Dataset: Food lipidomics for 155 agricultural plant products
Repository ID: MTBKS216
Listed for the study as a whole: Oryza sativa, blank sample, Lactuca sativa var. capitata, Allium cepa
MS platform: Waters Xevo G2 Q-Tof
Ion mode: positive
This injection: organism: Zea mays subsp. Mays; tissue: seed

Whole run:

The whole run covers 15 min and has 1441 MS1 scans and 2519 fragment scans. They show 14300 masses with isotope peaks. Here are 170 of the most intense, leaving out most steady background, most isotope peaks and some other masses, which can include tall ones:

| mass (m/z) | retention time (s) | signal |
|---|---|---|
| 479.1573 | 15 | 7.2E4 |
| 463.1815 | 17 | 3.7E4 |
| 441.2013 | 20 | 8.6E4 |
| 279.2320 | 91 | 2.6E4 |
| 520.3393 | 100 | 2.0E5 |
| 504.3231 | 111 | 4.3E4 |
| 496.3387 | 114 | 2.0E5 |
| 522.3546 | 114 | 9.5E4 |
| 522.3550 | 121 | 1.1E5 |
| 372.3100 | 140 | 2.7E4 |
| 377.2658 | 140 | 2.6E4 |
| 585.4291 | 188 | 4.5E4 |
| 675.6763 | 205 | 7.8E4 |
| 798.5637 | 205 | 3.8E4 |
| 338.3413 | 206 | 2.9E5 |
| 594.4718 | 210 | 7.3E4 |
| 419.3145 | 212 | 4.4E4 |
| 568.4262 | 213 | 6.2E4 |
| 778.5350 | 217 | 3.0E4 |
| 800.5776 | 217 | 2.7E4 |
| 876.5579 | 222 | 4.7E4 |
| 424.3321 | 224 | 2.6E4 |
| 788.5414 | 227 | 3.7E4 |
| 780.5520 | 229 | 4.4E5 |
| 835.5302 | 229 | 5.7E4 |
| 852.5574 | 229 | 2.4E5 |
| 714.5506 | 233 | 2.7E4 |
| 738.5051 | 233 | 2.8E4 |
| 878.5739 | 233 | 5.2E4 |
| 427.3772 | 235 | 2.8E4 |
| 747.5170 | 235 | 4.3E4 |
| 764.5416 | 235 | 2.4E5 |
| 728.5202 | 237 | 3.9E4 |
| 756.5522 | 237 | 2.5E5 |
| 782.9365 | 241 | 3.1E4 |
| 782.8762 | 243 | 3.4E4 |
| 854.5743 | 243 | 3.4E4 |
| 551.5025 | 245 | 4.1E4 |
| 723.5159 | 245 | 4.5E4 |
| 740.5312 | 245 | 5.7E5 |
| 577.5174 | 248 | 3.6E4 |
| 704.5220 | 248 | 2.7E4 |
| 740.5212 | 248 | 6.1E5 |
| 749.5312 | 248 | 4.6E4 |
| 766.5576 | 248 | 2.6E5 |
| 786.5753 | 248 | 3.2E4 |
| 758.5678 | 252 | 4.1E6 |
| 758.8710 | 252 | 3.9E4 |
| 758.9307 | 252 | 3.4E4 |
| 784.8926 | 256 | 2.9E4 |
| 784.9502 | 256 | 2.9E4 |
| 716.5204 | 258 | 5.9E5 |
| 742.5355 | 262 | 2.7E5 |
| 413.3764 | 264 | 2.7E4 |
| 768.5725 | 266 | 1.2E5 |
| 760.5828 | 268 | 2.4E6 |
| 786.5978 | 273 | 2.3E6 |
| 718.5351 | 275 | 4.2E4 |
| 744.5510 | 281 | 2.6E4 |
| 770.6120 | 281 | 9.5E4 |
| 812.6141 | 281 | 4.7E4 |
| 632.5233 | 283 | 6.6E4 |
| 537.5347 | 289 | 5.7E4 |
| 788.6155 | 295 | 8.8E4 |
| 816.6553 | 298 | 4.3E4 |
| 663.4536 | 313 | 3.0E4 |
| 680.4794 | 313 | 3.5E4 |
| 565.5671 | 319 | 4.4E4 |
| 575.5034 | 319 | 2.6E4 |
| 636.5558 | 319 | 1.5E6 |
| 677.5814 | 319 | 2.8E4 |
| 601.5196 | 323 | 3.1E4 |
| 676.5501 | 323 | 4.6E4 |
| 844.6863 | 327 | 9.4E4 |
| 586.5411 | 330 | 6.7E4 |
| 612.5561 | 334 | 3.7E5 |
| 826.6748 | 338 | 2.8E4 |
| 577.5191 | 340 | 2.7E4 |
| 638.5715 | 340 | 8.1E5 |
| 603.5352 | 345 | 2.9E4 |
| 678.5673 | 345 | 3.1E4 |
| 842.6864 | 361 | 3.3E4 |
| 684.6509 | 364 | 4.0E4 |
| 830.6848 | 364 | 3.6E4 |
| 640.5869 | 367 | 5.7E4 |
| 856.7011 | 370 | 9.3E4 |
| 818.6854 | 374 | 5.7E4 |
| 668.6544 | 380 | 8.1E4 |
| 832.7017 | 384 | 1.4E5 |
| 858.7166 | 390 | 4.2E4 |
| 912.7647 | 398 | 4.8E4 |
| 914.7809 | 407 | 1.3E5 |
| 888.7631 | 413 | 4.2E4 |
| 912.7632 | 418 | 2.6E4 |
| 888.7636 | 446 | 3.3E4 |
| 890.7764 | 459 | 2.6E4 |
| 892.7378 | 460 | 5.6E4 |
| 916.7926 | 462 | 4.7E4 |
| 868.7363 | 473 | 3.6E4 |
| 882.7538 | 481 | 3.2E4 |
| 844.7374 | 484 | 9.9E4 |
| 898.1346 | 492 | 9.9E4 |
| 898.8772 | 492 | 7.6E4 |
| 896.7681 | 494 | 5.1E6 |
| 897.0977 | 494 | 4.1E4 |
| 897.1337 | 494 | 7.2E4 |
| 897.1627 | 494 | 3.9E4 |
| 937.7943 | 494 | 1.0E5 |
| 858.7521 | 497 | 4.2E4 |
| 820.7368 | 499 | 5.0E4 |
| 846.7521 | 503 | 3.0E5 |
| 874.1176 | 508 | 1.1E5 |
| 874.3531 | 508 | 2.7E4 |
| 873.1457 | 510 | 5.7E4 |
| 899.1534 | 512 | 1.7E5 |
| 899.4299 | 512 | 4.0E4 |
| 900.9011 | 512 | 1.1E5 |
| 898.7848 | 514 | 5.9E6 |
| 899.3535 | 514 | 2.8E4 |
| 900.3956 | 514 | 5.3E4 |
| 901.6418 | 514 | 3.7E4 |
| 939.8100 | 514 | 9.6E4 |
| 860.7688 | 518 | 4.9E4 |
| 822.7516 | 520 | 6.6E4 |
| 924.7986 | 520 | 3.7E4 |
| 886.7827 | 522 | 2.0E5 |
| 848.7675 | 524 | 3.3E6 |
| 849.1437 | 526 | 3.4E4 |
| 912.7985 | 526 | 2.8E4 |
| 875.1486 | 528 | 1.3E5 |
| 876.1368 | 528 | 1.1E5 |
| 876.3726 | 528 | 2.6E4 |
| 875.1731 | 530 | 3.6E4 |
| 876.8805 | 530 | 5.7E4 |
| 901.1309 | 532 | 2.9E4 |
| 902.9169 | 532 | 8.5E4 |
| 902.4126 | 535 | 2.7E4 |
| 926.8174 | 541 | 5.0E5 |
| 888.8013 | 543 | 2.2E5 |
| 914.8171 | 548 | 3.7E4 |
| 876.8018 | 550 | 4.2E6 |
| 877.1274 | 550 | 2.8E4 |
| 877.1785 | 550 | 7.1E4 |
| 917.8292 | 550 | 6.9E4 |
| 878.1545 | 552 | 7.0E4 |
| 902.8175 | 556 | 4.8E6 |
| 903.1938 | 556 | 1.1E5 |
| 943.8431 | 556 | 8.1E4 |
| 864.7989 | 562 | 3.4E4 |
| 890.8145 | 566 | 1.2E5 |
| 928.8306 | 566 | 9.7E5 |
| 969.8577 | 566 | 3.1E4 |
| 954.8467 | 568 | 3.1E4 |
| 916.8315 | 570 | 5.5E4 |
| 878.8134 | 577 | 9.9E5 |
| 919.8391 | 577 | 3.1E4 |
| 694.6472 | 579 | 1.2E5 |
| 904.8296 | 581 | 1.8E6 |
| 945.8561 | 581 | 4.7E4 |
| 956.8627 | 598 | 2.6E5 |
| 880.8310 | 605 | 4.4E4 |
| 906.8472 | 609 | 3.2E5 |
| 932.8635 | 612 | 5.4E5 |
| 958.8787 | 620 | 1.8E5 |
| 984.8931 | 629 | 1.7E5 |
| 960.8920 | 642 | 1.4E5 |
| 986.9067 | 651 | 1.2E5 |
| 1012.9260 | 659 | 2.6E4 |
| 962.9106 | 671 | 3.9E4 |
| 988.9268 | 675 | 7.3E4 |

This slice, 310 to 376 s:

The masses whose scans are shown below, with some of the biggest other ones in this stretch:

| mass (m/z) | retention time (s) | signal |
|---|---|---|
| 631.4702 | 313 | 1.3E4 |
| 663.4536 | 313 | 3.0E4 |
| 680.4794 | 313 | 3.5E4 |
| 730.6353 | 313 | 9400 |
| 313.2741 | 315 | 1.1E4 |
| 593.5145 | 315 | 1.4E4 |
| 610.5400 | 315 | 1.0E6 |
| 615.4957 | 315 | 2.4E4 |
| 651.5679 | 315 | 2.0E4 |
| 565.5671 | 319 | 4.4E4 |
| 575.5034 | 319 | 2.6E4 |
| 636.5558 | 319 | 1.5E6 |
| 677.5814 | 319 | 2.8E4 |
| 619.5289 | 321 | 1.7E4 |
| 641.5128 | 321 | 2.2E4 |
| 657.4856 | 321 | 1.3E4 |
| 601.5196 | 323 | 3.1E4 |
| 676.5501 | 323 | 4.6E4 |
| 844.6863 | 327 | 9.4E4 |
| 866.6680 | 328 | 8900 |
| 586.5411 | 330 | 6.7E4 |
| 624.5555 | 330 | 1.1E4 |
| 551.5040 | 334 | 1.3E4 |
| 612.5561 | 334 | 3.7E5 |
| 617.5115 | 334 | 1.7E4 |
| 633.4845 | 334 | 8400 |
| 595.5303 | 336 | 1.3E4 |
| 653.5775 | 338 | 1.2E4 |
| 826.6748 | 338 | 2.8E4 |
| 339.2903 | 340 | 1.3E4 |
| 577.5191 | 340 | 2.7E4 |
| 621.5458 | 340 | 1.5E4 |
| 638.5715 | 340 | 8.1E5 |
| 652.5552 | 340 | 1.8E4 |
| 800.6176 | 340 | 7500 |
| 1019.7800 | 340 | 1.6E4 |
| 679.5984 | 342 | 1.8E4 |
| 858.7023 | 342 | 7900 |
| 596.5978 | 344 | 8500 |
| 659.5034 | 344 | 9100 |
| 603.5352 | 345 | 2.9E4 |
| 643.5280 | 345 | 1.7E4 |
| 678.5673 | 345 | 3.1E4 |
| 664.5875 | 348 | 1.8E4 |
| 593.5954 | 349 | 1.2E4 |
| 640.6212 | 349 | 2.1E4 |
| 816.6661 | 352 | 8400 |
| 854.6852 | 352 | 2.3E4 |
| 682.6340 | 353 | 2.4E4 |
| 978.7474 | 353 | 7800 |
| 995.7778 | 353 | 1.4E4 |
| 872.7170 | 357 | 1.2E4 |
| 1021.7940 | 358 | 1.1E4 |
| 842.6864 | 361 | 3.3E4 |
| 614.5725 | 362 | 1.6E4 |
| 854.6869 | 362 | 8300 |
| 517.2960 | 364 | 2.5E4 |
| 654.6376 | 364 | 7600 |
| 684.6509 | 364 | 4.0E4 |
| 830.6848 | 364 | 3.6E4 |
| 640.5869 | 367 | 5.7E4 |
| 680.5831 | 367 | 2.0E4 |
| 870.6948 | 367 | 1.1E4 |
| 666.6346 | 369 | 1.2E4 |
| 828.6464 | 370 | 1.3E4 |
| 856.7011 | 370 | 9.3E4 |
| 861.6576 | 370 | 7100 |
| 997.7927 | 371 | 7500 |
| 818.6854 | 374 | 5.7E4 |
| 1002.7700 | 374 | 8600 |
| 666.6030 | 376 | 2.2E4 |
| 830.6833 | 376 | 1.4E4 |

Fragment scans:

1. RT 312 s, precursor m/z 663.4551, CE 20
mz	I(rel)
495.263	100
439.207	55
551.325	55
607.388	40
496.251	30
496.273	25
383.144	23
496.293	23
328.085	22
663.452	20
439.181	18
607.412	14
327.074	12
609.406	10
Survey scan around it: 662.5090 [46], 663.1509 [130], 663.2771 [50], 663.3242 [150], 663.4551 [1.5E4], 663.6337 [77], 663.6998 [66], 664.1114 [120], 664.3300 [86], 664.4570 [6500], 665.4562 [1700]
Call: Ion formula C42H64O4P+; adduct and structure open. A better scan would help confirm this.

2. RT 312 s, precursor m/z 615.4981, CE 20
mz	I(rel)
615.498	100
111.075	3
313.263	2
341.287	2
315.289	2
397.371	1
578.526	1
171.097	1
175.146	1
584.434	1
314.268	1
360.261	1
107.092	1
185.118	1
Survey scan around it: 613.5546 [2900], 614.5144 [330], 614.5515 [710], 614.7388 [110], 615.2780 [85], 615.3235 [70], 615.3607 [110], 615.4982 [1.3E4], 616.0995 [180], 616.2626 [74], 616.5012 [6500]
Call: Ion formula C37H68NaO5+; adduct and structure open. This ion alone may not settle the call.

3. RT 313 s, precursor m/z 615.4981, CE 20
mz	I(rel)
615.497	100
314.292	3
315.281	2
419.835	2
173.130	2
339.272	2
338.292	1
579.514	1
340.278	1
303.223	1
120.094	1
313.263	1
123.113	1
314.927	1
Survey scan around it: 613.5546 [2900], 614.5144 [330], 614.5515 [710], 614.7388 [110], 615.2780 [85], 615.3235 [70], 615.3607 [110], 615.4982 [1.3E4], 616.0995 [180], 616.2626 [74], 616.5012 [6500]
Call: Ion formula C37H68NaO5+; adduct and structure open. This ion alone may not settle the call.

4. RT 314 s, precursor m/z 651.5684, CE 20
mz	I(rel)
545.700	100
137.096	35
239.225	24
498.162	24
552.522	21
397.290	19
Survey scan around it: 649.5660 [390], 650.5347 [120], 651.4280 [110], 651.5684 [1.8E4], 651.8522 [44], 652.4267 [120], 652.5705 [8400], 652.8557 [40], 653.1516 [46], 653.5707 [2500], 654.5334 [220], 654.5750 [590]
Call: Ion formula probably C39H75N2O5+. This ion alone may not settle the call. Some main peaks are unassigned, so the spectrum may be mixed.

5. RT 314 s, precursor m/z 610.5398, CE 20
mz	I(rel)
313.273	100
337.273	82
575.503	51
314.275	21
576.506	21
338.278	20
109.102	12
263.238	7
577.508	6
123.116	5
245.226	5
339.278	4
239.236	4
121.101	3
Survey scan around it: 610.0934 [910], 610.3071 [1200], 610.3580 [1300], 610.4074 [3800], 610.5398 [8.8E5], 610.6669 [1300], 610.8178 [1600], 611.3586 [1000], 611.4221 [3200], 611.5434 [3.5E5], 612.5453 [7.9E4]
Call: Appears at about the same time as scan 2, and together they fit one molecule, C37H68O5, as [M+Na]+ there and [M+NH4]+ here. Lipid: DG 16:0_18:2 (C37H68O5, [M+NH4]+).
Peak assignments:
- 575.503: C37H67O4+ (loss of H2O + NH3)
- 337.273: C21H37O3+
- 313.273: C19H37O3+
- 263.238: C18H31O+
- 245.226: C18H29+
- 123.116: C9H15+
- 109.102: C8H13+

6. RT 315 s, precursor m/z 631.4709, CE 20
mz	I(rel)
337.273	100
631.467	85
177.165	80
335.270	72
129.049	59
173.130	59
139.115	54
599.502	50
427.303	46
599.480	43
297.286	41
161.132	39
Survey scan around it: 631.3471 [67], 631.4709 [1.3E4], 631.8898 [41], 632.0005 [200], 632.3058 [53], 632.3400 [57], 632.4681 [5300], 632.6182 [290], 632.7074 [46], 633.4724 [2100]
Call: Elutes with scan 5, and the two masses fit one molecule, C37H68O5, as [M+NH4]+ there and [M+K]+ here. That would make the ion C37H68KO5+.

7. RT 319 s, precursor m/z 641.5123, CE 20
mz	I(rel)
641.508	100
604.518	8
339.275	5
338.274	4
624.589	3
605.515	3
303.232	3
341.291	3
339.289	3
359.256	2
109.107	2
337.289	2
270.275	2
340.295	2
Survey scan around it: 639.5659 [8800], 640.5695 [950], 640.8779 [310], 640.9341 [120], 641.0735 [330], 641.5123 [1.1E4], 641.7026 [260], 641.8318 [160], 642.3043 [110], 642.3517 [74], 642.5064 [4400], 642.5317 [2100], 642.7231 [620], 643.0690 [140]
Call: Ion formula probably C39H70NaO5+. This ion alone may not settle the call.

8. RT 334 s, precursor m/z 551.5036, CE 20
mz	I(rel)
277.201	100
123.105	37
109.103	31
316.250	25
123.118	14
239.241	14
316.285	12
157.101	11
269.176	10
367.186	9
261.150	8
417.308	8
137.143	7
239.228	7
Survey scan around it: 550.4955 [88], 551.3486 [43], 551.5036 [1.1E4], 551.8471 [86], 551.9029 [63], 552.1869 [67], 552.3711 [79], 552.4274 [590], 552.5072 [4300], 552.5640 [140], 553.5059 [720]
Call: By mass alone: 157.101 C12H13+.

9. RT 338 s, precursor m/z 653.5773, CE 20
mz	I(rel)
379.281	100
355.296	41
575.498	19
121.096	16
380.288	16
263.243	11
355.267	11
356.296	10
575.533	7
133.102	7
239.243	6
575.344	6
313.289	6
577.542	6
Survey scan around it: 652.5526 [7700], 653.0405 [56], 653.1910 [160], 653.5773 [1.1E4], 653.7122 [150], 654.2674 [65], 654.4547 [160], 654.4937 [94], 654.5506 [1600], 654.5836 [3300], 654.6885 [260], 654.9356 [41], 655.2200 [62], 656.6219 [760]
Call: Ion formula probably C39H77N2O5+. This ion alone may not settle the call. Some main peaks are unassigned, so the spectrum may be mixed.

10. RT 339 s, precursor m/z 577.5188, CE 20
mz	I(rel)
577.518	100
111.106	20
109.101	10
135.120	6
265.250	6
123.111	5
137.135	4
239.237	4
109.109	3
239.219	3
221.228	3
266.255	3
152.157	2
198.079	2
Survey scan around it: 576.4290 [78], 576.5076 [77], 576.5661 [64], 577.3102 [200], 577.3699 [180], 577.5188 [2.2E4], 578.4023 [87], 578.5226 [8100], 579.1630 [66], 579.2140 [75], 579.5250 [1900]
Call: Ion formula probably C37H69O4+. A better scan would help confirm this.

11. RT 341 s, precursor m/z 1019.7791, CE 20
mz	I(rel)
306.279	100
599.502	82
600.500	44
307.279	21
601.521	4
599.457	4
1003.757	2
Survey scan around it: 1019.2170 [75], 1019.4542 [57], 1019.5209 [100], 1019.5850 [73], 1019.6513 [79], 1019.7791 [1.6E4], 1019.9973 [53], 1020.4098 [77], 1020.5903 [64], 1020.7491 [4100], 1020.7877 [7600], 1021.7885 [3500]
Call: Ion C59H108N2O9P+, likely [M+NH4]+ of C59H104NO9P; structure open. Likely class: Glycerophospholipids.
Peak assignments:
- 600.500: C38H66NO4+
- 306.279: C20H36NO+

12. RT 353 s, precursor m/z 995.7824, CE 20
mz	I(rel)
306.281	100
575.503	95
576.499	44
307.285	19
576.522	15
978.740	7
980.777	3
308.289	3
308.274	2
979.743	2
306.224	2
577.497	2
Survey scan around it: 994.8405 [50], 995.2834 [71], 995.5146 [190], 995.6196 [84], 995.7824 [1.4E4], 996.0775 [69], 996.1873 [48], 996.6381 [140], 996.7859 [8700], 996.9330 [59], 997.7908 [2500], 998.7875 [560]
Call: Ion C57H108N2O9P+, likely [M+NH4]+ of C57H104NO9P; structure open. Likely class: Glycerophospholipids.
Peak assignments:
- 576.499: C36H66NO4+
- 306.281: C20H36NO+

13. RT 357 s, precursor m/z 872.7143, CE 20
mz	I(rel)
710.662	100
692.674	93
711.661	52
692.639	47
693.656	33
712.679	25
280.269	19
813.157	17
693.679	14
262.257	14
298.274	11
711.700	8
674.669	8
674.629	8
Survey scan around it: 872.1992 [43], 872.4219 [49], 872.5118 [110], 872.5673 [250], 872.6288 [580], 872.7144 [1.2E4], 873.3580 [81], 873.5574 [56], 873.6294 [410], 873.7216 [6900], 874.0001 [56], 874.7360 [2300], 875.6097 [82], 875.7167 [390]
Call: Ion C50H98NO10+, likely [M+H]+ of C50H97NO10; structure open. Likely class: Sphingolipids. A better scan would help confirm this.
Peak assignments:
- 712.679: C44H90NO5+ (loss of C6H8O5)
- 711.700: C49H91O2+
- 711.661: C48H87O3+
- 710.662: C44H88NO5+ (loss of C6H10O5)
- 693.656: C48H85O2+
- 692.674: C48H86NO+
- 674.629: C40H84NO6+ (loss of C10H14O4)
- 298.274: C18H36NO2+

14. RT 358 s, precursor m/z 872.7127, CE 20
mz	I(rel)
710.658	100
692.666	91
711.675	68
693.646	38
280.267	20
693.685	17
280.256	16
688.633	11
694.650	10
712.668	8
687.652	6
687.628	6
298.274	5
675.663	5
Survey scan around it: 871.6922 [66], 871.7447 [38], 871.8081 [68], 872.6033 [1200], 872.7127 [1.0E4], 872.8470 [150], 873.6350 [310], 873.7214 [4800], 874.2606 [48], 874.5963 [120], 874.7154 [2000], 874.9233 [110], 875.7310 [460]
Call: Ion C50H98NO10+, likely [M+H]+ of C50H97NO10; structure open. Likely class: Sphingolipids. A better scan would help confirm this.
Peak assignments:
- 710.658: C48H86O3+•
- 693.646: C47H83NO2+•
- 688.633: C45H84O4+•
- 687.652: C42H87O6+ (loss of C8H11NO4)
- 675.663: C45H87O3+ (loss of C5H11NO7)
- 298.274: C18H36NO2+

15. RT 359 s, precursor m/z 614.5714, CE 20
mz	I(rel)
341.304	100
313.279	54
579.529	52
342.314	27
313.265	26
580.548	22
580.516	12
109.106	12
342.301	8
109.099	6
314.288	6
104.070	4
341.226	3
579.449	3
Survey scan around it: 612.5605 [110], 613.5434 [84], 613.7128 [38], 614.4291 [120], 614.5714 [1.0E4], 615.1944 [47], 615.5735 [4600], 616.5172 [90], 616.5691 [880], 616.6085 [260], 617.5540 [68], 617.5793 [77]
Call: Ion formula probably C37H76NO5+. A better scan would help confirm this.

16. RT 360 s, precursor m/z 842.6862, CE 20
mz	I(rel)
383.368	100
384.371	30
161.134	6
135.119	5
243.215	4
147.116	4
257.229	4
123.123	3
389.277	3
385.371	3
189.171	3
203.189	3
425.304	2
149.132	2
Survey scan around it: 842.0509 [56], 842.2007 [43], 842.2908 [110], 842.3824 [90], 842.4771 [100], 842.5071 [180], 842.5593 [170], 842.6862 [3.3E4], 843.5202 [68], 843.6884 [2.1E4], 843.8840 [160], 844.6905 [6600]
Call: Ion C52H92NO7+, likely [M+NH4]+ of C52H88O7; structure open. A better scan would help confirm this.
Peak assignments:
- 383.368: C28H47+
- 147.116: C11H15+

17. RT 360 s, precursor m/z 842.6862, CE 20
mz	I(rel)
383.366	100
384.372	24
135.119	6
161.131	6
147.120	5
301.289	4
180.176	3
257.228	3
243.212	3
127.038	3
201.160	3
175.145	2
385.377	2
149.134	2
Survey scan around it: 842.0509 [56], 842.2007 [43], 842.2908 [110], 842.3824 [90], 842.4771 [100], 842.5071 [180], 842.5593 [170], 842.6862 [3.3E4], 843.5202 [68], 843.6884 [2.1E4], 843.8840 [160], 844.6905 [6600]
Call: Ion C52H92NO7+, likely [M+NH4]+ of C52H88O7; structure open. A better scan would help confirm this.
Peak assignments:
- 383.366: C28H47+

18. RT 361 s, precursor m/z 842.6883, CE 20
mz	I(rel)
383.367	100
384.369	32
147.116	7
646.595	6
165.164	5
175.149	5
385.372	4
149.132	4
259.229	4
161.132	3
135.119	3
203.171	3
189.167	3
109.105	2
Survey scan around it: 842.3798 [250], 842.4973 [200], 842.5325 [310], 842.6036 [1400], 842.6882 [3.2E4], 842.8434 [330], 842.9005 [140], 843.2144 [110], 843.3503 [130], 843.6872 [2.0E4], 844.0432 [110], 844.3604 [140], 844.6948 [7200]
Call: Tentatively CCCCCC=CCC=CCCCCCCCC(=O)OCC1OC(OC2CCC3(C)C(=CCC4C3CCC3(C)C(C(C)CCC(C)C(C)C)CCC43)C2)C(O)C(O)C1O or a related isomer (C52H88O7, [M+NH4]+). Likely class: Steroids and steroid derivatives.
Peak assignments:
- 383.367: C28H47+
- 175.149: C13H19+
- 165.164: C12H21+
- 147.116: C11H15+

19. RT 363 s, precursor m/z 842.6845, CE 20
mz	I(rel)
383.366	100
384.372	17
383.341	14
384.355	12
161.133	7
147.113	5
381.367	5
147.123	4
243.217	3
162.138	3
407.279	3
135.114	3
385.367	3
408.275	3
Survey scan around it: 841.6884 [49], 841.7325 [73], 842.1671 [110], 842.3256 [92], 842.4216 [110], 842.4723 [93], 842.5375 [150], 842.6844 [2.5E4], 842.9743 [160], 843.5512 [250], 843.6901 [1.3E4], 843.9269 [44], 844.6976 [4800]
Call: Ion C52H92NO7+, likely [M+NH4]+ of C52H88O7; structure open. A better scan would help confirm this.
Peak assignments:
- 383.366: C28H47+
- 161.133: C12H17+

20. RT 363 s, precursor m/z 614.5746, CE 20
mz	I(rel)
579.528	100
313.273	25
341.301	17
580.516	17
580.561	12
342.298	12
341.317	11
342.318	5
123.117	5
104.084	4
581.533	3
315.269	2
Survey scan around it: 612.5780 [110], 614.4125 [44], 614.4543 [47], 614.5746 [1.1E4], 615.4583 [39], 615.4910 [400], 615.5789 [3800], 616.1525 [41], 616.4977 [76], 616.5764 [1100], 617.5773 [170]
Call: Ion formula probably C37H76NO5+. A better scan would help confirm this.

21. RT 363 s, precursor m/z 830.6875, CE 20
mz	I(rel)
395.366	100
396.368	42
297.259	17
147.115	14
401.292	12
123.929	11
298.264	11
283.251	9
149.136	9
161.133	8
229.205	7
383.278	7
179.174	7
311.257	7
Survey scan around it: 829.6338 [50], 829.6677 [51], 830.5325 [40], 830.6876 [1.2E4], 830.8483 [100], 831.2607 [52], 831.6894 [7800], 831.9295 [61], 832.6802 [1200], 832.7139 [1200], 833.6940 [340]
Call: Tentatively CCCCCCCCCCCCCCCCC(=O)OCC1OC(OC2CCC3(C)C(=CCC4C3CCC3(C)C(C(C)C=CC(C)C(C)C)CCC43)C2)C(O)C(O)C1O or a related isomer (C51H88O7, [M+NH4]+). Likely class: Steroids and steroid derivatives.
Peak assignments:
- 395.366: C29H47+
- 383.278: C22H39O5+
- 311.257: C19H35O3+
- 298.264: C22H34+•
- 297.259: C22H33+
- 161.133: C12H17+

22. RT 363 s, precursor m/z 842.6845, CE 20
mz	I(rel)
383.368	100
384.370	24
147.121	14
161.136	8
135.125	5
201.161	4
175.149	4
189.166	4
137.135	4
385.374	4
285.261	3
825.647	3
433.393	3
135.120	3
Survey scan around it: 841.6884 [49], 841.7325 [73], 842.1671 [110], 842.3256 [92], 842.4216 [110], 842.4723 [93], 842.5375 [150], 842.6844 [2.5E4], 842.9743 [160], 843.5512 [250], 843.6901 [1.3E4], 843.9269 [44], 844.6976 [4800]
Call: Ion C52H92NO7+, likely [M+NH4]+ of C52H88O7; structure open. A better scan would help confirm this.
Peak assignments:
- 383.368: C28H47+
- 175.149: C13H19+

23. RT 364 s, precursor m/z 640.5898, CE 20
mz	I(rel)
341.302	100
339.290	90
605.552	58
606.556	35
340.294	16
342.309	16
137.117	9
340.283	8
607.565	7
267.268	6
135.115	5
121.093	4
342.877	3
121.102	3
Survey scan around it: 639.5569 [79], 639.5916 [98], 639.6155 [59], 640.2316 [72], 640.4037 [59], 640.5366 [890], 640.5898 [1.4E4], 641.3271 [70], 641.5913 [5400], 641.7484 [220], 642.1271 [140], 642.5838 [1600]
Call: Fragments are those of a diacylglycerol. Mass fits DG 18:0_18:1, C39H74O5, as [M+NH4]+.
Peak assignments:
- 605.552: C39H73O4+ (loss of H2O + NH3)
- 340.283: C20H38NO3+
- 339.290: C21H39O3+
- 267.268: C18H35O+

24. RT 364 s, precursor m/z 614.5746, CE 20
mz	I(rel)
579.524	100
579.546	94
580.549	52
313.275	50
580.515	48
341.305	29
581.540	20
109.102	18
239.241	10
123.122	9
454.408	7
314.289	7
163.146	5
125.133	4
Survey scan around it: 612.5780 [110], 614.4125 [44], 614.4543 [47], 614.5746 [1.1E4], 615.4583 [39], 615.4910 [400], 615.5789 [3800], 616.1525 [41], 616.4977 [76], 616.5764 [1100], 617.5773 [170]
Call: Ion formula probably C37H76NO5+.

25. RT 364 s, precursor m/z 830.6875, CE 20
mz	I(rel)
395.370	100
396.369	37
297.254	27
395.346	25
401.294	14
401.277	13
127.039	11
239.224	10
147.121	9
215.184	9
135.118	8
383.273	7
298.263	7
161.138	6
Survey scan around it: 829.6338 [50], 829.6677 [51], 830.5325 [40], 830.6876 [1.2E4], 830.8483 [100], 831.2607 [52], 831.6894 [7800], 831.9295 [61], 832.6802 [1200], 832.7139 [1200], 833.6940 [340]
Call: Likely 16:0-Glc-Stigmasterol, CCCCCCCCCCCCCCCC(=O)OCC1OC(OC2CCC3(C)C(=CCC4C3CCC3(C)C(C(C)C=CC(CC)C(C)C)CCC43)C2)C(O)C(O)C1O or a close isomer (C51H88O7, [M+NH4]+). Likely class: Steroids and steroid derivatives. A better scan would help confirm this.
Chance of each structure for C51H88O7 [M+NH4]+:
- 16:0-Glc-Stigmasterol, CCCCCCCCCCCCCCCC(=O)OCC1OC(OC2CCC3(C)C(=CCC4C3CCC3(C)C(C(C)C=CC(CC)C(C)C)CCC43)C2)C(O)C(O)C1O: 0.48
- CCCCCCCCCCCCCCCCC(=O)OCC1OC(OC2CCC3(C)C(=CCC4C3CCC3(C)C(C(C)C=CC(C)C(C)C)CCC43)C2)C(O)C(O)C1O: 0.06
- something else: 0.46
Peak assignments:
- 401.294: C25H39NO3+•
- 395.370: C29H47+
- 383.273: C29H35+
- 135.118: C10H15+
- 127.039: C6H7O3+

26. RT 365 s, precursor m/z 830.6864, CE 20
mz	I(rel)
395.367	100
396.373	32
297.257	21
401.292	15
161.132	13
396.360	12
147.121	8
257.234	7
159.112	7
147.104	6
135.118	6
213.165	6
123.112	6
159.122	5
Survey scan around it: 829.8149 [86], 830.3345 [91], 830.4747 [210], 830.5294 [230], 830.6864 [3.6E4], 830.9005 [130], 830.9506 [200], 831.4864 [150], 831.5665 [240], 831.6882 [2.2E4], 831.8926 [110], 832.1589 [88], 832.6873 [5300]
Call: C51H88O7, [M+NH4]+: CCCCCCCCCCCCCCCC(=O)OCC1OC(OC2CCC3(C)C(=CCC4C3CCC3(C)C(C(C)C=CC(CC)C(C)C)CCC43)C2)C(O)C(O)C1O or an isomer (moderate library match). Branching and double-bond position are not determined by this spectrum. Class: Steroids and steroid derivatives.
Peak assignments:
- 395.367: C29H47+
- 297.257: C22H33+
- 161.132: C12H17+

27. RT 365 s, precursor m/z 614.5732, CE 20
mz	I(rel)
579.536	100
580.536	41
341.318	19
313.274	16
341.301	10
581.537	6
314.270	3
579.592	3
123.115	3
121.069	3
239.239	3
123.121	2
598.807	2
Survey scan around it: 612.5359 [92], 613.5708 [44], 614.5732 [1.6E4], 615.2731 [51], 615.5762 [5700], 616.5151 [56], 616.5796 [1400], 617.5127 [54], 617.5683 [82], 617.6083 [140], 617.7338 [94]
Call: Ion formula probably C37H76NO5+.
Peak assignments:
- 579.536: C37H71O4+ (loss of H2O + NH3)
- 313.274: C19H37O3+

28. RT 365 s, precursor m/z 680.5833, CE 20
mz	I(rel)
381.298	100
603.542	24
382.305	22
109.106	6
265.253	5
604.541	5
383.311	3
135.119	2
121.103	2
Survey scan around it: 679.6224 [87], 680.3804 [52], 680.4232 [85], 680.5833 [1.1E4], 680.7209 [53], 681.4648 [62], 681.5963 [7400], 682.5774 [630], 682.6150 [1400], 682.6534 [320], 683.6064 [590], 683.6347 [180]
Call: Ion formula C41H78NO6+; adduct and structure open. Likely class: Glycerolipids.
Peak assignments:
- 381.298: C23H41O4+
- 265.253: C18H33O+

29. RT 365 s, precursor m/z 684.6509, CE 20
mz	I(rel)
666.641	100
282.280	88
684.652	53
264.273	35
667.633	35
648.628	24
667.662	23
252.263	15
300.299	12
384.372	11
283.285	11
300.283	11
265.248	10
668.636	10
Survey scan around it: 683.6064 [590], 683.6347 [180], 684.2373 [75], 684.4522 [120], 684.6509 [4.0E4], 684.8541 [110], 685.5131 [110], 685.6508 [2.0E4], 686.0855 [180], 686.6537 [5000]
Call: Ion C42H86NO5+, likely [M+H]+ of C42H85NO5; structure open. Likely class: Sphingolipids. A better scan would help confirm this.
Peak assignments:
- 684.652: precursor
- 666.641: C42H84NO4+ (loss of H2O)
- 648.628: C42H82NO3+ (loss of 2 H2O)
- 300.283: C22H36+•
- 282.280: C18H36NO+

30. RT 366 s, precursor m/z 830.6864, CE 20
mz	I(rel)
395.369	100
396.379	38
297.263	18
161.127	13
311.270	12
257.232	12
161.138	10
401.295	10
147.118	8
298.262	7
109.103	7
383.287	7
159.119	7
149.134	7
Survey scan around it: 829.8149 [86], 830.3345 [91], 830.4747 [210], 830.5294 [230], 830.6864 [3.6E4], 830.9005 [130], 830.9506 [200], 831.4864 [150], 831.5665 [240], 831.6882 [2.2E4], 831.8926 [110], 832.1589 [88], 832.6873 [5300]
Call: Ion formula C51H92NO7+; adduct and structure open. A better scan would help confirm this.

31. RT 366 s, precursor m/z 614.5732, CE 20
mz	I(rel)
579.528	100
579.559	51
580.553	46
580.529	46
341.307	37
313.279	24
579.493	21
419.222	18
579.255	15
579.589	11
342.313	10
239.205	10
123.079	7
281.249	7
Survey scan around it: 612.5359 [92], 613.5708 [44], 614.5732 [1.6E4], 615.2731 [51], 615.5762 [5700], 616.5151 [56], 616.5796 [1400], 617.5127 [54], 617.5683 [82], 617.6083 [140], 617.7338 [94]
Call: Ion formula probably C37H76NO5+.

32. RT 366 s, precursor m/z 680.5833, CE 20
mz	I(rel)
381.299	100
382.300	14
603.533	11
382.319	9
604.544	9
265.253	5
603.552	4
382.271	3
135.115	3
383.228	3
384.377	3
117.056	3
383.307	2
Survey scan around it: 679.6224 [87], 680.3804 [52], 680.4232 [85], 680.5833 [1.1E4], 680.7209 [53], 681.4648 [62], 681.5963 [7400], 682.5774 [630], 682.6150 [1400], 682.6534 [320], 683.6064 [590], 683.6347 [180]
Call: Ion C41H78NO6+, likely [M+NH4]+ of C41H74O6; structure open. Likely class: Glycerolipids.
Peak assignments:
- 603.533: C39H71O4+ (loss of C2H7NO2)
- 381.299: C23H41O4+
- 265.253: C18H33O+

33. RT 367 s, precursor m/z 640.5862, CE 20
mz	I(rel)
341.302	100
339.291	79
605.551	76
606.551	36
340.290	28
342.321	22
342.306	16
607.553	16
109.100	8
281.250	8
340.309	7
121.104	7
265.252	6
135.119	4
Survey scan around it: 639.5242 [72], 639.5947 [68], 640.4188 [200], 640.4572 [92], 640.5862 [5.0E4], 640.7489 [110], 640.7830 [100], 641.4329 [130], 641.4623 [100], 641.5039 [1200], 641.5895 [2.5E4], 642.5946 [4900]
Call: Ion formula C39H78NO5+; adduct and structure open. A better scan would help confirm this.

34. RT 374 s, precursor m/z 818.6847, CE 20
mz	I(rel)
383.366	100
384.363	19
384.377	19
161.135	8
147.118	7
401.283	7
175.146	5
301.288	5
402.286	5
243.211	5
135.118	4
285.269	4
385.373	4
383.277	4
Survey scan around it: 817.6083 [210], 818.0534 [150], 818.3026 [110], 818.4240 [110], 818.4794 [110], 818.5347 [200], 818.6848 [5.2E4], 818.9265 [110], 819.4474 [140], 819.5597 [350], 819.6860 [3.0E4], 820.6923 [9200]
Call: Tentative: Glucopyranoside, (3beta,24R)-ergost-5-en-3-yl, 6-hexadecanoate (C50H88O7, [M+NH4]+), CCCCCCCCCCCCCCCC(=O)OCC1OC(OC2CCC3(C)C(=CCC4C3CCC3(C)C(C(C)CCC(C)C(C)C)CCC43)C2)C(O)C(O)C1O, or a close isomer. Chain, branch and double-bond positions are not determined. Compound class: Lipids and lipid-like molecules > Steroids and steroid derivatives.
Peak assignments:
- 401.283: C29H37O+
- 383.366: C28H47+
- 243.211: C18H27+

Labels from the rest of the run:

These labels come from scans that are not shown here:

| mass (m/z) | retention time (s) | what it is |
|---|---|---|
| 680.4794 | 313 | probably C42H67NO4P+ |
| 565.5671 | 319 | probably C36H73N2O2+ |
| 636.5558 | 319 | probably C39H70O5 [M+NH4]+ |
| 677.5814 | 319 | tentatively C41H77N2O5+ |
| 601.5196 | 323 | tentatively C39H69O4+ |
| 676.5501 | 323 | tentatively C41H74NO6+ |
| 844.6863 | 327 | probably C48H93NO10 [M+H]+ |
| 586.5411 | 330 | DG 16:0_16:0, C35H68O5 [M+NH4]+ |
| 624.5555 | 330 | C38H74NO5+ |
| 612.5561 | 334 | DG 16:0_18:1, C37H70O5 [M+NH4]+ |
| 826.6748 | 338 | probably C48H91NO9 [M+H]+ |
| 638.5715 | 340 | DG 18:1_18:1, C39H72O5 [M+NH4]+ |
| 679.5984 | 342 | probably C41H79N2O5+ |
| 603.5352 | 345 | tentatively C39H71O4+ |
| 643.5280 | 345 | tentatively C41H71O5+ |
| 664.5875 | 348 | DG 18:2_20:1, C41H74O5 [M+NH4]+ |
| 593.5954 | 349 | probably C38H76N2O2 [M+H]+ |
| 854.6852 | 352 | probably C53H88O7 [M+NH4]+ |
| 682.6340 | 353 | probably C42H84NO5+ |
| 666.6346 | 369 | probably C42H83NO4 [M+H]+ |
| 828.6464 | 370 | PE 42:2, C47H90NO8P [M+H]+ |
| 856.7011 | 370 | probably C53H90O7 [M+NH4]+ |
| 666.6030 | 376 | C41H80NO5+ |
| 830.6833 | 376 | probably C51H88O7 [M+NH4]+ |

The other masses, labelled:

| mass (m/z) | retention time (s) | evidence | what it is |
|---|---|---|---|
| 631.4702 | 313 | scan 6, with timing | probably [M+K]+ of the molecule that gives 610.5400 (DG 16:0_18:2) |
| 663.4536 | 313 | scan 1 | probably C42H64O4P+ |
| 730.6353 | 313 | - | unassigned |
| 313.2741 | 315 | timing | probably an in-source fragment of the molecule that gives 610.5400 (DG 16:0_18:2) |
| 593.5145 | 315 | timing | probably [M+H]+ of the molecule that gives 610.5400 (DG 16:0_18:2) |
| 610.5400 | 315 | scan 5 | DG 16:0_18:2, C37H68O5 [M+NH4]+ |
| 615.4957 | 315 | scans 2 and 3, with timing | probably [M+Na]+ of the molecule that gives 610.5400 (DG 16:0_18:2) |
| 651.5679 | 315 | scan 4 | tentatively C39H75N2O5+ (the spectrum may be mixed) |
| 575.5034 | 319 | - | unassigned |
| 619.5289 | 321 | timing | probably [M+H]+ of the molecule that gives 636.5558 (C39H70O5) |
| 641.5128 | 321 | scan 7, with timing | probably [M+Na]+ of the molecule that gives 636.5558 (C39H70O5) |
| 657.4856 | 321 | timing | probably [M+K]+ of the molecule that gives 636.5558 (C39H70O5) |
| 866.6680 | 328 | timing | probably [M+Na]+ of the molecule that gives 844.6863 (C48H93NO10) |
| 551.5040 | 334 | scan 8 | unassigned |
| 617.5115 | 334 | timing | probably [M+Na]+ of the molecule that gives 612.5561 (DG 16:0_18:1) |
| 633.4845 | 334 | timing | probably [M+K]+ of the molecule that gives 612.5561 (DG 16:0_18:1) |
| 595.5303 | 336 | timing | probably [M+H]+ of the molecule that gives 612.5561 (DG 16:0_18:1) |
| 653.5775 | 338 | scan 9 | tentatively C39H77N2O5+ (the spectrum may be mixed) |
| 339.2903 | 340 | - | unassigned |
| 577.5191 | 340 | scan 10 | tentatively C37H69O4+ |
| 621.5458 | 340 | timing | probably [M+H]+ of the molecule that gives 638.5715 (DG 18:1_18:1) |
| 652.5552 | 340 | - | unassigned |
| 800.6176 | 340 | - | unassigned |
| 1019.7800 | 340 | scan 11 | probably C59H104NO9P [M+NH4]+ |
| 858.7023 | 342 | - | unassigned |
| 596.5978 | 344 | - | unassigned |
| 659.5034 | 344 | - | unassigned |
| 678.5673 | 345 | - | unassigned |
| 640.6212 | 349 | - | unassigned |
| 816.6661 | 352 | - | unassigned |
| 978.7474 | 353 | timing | probably [M+H]+ of the molecule that gives 995.7778 (C57H104NO9P) |
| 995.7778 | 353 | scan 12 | probably C57H104NO9P [M+NH4]+ |
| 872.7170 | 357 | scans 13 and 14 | probably C50H97NO10 [M+H]+ |
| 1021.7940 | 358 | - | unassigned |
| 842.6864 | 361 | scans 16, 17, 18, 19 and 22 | tentatively CCCCCC=CCC=CCCCCCCCC(=O)OCC1OC(OC2CCC3(C)C(=CCC4C3CCC3(C)C(C(C)CCC(C)C(C)C)CCC43)C2)C(O)C(O)C1O or an isomer, C52H88O7 [M+NH4]+ |
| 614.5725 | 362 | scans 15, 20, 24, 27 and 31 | tentatively C37H76NO5+ |
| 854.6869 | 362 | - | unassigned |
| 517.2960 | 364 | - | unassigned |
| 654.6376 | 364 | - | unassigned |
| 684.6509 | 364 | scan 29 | probably C42H85NO5 [M+H]+ |
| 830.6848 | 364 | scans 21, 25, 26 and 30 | likely 16:0-Glc-Stigmasterol or an isomer, C51H88O7 [M+NH4]+ |
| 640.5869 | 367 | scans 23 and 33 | DG 18:0_18:1, C39H74O5 [M+NH4]+ |
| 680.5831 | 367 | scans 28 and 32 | probably C41H74O6 [M+NH4]+ |
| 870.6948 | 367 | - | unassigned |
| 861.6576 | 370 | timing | probably [M+Na]+ of the molecule that gives 856.7011 (C53H90O7) |
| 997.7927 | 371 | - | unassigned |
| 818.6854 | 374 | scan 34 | tentatively Glucopyranoside, (3beta,24R)-ergost-5-en-3-yl, 6-hexadecanoate or an isomer, C50H88O7 [M+NH4]+ |
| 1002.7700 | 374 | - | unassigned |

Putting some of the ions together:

- At 315 s, 5 masses probably come from one molecule, DG 16:0_18:2 (C37H68O5): 610.5400 [M+NH4]+, 593.5145 [M+H]+, 615.4957 [M+Na]+, 631.4702 [M+K]+ and 313.2741 fragment.
- At 319 s, 4 masses probably come from one molecule, C39H70O5: 636.5558 [M+NH4]+, 619.5289 [M+H]+, 641.5128 [M+Na]+ and 657.4856 [M+K]+.
- At 327 s, 2 masses probably come from one molecule, C48H93NO10: 844.6863 [M+H]+ and 866.6680 [M+Na]+.
- At 334 s, 4 masses probably come from one molecule, DG 16:0_18:1 (C37H70O5): 612.5561 [M+NH4]+, 595.5303 [M+H]+, 617.5115 [M+Na]+ and 633.4845 [M+K]+.
- At 340 s, 2 masses probably come from one molecule, DG 18:1_18:1 (C39H72O5): 638.5715 [M+NH4]+ and 621.5458 [M+H]+.
- At 353 s, 2 masses probably come from one molecule, C57H104NO9P: 995.7778 [M+NH4]+ and 978.7474 [M+H]+.
- At 370 s, 2 masses probably come from one molecule, C53H90O7: 856.7011 [M+NH4]+ and 861.6576 [M+Na]+.